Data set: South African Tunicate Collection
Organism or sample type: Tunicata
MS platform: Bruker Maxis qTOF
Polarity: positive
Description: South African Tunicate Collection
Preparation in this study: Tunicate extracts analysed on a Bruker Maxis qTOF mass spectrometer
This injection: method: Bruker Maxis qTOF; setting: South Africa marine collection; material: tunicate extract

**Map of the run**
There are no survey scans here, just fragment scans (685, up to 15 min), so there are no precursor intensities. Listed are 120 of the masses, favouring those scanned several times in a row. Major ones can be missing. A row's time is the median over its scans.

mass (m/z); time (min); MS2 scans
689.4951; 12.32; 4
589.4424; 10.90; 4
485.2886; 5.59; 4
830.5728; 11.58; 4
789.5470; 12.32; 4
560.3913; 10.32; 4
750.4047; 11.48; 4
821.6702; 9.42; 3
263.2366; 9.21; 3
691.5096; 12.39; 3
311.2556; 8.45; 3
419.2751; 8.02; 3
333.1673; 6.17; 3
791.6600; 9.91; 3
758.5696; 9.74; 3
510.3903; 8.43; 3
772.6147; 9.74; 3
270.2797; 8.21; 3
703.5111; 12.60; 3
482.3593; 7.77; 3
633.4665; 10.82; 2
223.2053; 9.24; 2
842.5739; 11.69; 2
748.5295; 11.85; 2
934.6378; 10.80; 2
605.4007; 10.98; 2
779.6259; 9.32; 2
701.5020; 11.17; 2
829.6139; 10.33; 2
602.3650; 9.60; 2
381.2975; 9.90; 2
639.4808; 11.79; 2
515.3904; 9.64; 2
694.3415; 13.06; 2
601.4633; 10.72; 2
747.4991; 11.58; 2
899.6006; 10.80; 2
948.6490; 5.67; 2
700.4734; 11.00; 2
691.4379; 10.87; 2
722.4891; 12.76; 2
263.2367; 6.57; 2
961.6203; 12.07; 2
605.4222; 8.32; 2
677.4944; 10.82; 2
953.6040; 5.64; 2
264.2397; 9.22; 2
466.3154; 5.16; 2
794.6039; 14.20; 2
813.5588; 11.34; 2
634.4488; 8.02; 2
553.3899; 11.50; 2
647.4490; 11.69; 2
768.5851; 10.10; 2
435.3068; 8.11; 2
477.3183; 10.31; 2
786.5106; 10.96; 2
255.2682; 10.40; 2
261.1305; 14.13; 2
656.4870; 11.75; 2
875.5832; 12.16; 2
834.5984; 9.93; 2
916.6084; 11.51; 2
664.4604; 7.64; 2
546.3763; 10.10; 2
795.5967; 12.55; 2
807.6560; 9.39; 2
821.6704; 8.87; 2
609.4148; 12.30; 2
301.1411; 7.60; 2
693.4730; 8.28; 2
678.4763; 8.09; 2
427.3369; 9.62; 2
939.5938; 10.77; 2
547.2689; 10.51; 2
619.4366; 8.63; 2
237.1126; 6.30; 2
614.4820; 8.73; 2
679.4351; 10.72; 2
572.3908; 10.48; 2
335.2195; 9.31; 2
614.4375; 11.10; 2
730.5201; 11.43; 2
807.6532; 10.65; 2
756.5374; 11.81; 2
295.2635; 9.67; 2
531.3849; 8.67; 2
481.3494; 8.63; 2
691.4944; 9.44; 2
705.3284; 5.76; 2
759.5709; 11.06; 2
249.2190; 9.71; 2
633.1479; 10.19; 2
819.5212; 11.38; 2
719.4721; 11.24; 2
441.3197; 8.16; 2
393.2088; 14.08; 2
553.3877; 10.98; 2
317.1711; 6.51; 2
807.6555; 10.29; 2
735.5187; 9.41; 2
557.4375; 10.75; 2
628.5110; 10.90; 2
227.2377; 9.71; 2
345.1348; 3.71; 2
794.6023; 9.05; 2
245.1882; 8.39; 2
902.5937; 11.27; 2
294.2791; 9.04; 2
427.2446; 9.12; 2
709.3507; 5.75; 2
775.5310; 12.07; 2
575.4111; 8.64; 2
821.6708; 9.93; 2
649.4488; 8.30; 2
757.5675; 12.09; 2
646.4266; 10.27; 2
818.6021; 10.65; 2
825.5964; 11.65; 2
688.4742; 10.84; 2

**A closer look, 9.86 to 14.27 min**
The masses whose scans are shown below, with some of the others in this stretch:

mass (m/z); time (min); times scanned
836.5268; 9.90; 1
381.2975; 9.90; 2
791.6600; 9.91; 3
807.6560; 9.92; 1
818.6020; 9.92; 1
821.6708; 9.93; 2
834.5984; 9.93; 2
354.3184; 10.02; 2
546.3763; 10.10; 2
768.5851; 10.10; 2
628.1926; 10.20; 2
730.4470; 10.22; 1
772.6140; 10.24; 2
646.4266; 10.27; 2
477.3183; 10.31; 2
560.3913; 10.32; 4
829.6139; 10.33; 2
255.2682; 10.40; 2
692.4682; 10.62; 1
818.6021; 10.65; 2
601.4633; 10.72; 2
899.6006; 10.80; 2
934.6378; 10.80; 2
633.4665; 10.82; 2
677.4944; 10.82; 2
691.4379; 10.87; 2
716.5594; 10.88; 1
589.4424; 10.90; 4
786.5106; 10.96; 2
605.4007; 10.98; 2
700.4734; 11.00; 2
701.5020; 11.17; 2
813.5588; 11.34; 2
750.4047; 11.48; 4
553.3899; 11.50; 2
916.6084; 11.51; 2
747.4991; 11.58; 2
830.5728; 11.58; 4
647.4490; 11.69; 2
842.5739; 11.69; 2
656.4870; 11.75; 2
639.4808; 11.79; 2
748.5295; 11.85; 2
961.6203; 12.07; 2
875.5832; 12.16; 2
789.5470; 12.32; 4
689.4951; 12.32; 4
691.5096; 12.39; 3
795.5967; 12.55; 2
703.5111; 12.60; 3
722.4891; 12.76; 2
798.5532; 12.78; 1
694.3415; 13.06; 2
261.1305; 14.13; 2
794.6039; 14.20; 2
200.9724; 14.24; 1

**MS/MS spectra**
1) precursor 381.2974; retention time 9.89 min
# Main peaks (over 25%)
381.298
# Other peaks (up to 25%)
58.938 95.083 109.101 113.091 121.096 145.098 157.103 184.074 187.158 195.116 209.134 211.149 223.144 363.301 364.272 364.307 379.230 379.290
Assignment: Neutral losses: NH3 to 364.272. Small ions: 157.103 C12H13+, 109.101 C8H13+. No confident formula. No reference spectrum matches.

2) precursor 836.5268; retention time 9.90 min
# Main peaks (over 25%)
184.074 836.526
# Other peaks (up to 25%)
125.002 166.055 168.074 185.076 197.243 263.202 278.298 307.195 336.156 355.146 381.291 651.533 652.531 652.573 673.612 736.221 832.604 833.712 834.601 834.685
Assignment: Level 4: C49H75NO8P+.
Peak formulas, by exact mass:
836.526 C49H75NO8P+ precursor
652.531 C42H70NO4+
651.533 C43H71O4+
355.146 C21H24O3P+
336.156 C14H27NO6P+
263.202 C17H27O2+
184.074 C5H15NO4P+

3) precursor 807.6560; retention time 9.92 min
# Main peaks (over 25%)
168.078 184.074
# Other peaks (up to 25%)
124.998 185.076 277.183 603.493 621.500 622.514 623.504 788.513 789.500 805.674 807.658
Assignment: Composition C44H92N2O8P+; not identified further. Likely class: Glycerophospholipids.
Peak formulas, by exact mass:
807.658 C44H92N2O8P+ precursor
623.504 C34H72O7P+
621.500 C33H70N2O6P+
184.074 C5H15NO4P+
168.078 C5H15NO3P+
124.998 C4HN2O3+

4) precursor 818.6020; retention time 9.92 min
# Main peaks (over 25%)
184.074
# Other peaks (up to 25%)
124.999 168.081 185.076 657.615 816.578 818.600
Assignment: Level 3: PC O-40:7 | C48H84NO7P | [M+H]+. Sum composition; the individual chains are not resolved.
Peak formulas, by exact mass:
818.600 C48H85NO7P+ precursor
184.074 C5H15NO4P+
168.081 C12H10N+

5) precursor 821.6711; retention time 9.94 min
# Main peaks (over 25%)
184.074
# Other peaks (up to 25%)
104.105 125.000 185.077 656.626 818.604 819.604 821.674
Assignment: Ion formula probably C45H94N2O8P+.
Peak formulas, by exact mass:
821.674 C45H94N2O8P+ precursor
184.074 C5H15NO4P+

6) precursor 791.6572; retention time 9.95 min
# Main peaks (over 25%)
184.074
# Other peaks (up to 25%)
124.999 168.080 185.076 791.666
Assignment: Ion formula probably C44H92N2O7P+. A better scan would help confirm this.
Peak formulas, by exact mass:
791.666 C44H92N2O7P+ precursor
184.074 C5H15NO4P+
168.080 C5H15NO3P+

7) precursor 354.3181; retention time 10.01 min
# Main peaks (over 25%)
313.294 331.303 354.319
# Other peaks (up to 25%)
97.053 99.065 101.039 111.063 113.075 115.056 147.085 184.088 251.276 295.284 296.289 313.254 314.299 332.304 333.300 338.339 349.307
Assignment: Small ions: 115.056 C9H7+, 101.039 C8H5+. No confident formula. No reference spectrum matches.

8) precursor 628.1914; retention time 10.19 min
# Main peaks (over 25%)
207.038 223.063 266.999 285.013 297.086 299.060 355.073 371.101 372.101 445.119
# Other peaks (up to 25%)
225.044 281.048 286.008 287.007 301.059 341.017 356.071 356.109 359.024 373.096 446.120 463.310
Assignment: Formula only (level 4): ion C27H34NO16+; adduct uncertain.
Peak formulas, by exact mass:
445.119 C15H25O15+
373.096 C12H21O13+
359.024 C13H11O12+
341.017 C13H9O11+
299.060 C9H15O11+
266.999 C7H7O11+

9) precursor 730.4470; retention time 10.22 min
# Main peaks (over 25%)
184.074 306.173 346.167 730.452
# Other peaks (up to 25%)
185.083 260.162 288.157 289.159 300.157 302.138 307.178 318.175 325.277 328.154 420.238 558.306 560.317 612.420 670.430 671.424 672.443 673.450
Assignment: The ion is best explained as C41H65NO8P+.
Peak formulas, by exact mass:
730.452 C41H65NO8P+ precursor
672.443 C39H63NO6P+ loss of C2H2O2
612.420 C37H59NO4P+
560.317 C31H47NO6P+
346.167 C19H24NO5+
306.173 C17H24NO4+
300.157 C11H27NO6P+
288.157 C10H27NO6P+
184.074 C5H15NO4P+

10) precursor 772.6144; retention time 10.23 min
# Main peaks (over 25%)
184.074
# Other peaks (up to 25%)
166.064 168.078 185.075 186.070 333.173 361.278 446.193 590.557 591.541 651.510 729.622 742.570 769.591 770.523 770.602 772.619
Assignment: Tentatively the lipid PC O-36:2 (C44H86NO7P, [M+H]+). A better scan would help confirm this.
Peak formulas, by exact mass:
772.619 C44H87NO7P+ precursor
729.622 C43H86O6P+ loss of HNCO
184.074 C5H15NO4P+
168.078 C5H15NO3P+

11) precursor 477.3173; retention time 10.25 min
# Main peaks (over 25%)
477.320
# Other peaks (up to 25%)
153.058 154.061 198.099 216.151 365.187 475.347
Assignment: Ion formula probably C26H46NaO6+. A better scan would help confirm this.

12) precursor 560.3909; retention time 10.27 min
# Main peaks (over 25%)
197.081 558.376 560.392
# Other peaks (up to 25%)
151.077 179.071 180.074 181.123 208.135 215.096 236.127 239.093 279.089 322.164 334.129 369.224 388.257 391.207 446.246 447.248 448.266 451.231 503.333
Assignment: Ion formula probably C31H55NNaO6+.
Peak formulas, by exact mass:
560.392 C31H55NNaO6+ precursor
503.333 C28H48NaO6+ loss of C3H7N
448.266 C23H39NNaO6+
391.207 C20H32NaO6+
369.224 C18H34NaO6+
334.129 C15H21NNaO6+
239.093 C12H15O5+
236.127 C11H19NNaO3+
208.135 C12H18NO2+
197.081 C10H13O4+
181.123 C11H17O2+
179.071 C10H11O3+
151.077 C9H11O2+

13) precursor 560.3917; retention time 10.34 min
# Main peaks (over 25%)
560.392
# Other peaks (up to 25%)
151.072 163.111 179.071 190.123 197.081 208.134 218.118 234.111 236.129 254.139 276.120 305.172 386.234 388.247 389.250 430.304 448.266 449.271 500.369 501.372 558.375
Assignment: C31H55NNaO6+; most likely C31H55NO6 as [M+Na]+. No structure assigned.
Peak formulas, by exact mass:
560.392 C31H55NNaO6+ precursor
500.369 C29H51NNaO4+ loss of C2H4O2
448.266 C23H39NNaO6+
388.247 C21H35NNaO4+
305.172 C16H26NaO4+
276.120 C13H19NNaO4+
254.139 C13H20NO4+
236.129 C13H18NO3+
218.118 C13H16NO2+
208.134 C12H18NO2+
197.081 C10H13O4+
190.123 C12H16NO+
179.071 C10H11O3+
163.111 C11H15O+
151.072 C7H12NaO2+

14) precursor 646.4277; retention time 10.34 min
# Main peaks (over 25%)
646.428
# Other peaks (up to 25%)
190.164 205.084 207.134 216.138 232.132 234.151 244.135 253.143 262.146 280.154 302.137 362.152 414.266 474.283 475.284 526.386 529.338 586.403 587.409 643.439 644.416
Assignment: C35H61NNaO8+; most likely C35H61NO8 as [M+Na]+. No structure assigned. A better scan would help confirm this.
Peak formulas, by exact mass:
646.428 C35H61NNaO8+ precursor
526.386 C31H53NNaO4+
474.283 C25H41NNaO6+
302.137 C15H21NNaO4+
262.146 C15H20NO3+
244.135 C15H18NO2+
205.084 C10H14NaO3+

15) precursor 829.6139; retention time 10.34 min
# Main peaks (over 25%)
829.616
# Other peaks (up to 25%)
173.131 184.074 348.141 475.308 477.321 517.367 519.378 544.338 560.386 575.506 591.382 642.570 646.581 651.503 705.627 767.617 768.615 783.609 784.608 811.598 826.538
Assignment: Neutral losses: CH2O2 to 783.609. No confident formula. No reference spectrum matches.

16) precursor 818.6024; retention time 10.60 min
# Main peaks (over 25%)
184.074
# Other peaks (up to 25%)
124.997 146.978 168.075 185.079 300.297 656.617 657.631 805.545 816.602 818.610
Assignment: Likely the lipid PC O-40:7 (C48H84NO7P, [M+H]+).
Peak formulas, by exact mass:
818.610 C48H85NO7P+ precursor
184.074 C5H15NO4P+

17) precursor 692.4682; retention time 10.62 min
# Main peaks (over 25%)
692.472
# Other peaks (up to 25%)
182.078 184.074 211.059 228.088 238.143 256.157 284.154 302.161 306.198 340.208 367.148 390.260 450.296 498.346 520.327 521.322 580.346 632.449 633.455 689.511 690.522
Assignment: Precursor ion composition C39H67NO7P+; no structure assigned.
Peak formulas, by exact mass:
692.472 C39H67NO7P+ precursor
632.449 C37H63NO5P+ loss of C2H4O2
450.296 C22H45NO6P+
340.208 C25H26N+
256.157 C13H22NO4+
238.143 C13H20NO3+
184.074 C5H15NO4P+

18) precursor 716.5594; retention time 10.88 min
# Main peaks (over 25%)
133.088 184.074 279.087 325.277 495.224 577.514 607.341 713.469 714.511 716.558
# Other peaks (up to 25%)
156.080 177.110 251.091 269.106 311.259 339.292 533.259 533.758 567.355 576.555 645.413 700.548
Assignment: [M+H]+ of PC O-32:2, C40H78NO7P (rule-based lipid annotation). Only the total of carbons and double bonds is known.
Peak formulas, by exact mass:
716.558 C40H79NO7P+ precursor
339.292 C21H39O3+
311.259 C19H35O3+
184.074 C5H15NO4P+
156.080 C4H15NO3P+

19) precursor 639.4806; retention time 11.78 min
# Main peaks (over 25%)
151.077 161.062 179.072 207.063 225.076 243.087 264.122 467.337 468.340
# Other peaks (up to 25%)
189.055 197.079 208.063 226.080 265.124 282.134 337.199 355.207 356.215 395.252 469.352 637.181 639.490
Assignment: Small ions: 151.077 C9H11O2+. No confident formula. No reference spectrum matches.

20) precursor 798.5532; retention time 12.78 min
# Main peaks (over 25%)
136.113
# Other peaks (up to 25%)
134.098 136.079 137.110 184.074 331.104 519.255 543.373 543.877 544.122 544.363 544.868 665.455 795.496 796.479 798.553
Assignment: Small ions: 136.113 C9H14N+, 134.098 C9H12N+. No confident formula. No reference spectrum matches.

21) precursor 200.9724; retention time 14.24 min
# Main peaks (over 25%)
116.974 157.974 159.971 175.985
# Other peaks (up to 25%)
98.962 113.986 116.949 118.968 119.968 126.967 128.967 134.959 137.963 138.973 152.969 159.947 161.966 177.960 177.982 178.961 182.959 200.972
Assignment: Reads as inorganic or metal-containing ion.

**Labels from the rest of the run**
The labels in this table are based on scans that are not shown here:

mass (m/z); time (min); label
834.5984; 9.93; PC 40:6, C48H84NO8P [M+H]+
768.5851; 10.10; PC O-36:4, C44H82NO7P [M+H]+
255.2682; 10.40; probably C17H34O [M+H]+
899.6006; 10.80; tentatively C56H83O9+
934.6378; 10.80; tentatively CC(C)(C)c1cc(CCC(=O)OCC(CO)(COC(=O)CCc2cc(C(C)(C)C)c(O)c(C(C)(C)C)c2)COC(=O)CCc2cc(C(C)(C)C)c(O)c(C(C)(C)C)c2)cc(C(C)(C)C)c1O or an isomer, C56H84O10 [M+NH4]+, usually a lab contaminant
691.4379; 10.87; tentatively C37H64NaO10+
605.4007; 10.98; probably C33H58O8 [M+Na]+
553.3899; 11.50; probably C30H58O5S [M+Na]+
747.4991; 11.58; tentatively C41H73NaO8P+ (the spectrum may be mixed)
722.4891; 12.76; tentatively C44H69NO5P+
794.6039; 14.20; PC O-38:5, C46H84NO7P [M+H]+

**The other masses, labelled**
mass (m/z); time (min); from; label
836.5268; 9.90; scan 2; C49H75NO8P+
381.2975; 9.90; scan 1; unassigned
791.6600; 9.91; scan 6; tentatively C44H92N2O7P+
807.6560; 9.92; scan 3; C44H92N2O8P+
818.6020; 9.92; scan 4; PC O-40:7, C48H84NO7P [M+H]+
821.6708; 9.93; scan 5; tentatively C45H94N2O8P+
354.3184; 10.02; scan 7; unassigned
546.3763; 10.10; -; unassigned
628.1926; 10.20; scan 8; C27H34NO16+
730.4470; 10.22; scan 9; C41H65NO8P+
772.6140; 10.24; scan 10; tentatively PC O-36:2, C44H86NO7P [M+H]+
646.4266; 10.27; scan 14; probably C35H61NO8 [M+Na]+
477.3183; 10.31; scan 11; tentatively C26H46NaO6+
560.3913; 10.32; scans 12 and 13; probably C31H55NO6 [M+Na]+
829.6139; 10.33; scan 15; unassigned
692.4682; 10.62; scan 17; C39H67NO7P+
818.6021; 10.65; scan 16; likely PC O-40:7, C48H84NO7P [M+H]+
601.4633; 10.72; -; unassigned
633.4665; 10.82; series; probably an ethoxylated polymer, one of a series with steps of C2H4O
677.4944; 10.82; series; probably an ethoxylated polymer, one of a series with steps of C2H4O
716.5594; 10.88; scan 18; PC O-32:2, C40H78NO7P [M+H]+
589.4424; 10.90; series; probably an ethoxylated polymer, one of a series with steps of C2H4O
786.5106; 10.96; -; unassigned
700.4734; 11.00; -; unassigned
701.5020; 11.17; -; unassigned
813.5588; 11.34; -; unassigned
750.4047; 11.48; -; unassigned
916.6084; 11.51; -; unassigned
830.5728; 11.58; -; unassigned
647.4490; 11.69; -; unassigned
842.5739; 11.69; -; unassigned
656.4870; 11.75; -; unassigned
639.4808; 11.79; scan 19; unassigned
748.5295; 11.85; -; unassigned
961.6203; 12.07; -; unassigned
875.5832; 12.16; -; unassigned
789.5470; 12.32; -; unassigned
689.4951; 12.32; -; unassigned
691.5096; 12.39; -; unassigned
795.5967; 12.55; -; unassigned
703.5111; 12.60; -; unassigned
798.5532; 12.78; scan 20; unassigned
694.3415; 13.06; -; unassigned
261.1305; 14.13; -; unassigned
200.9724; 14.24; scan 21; probably an inorganic or metal-containing ion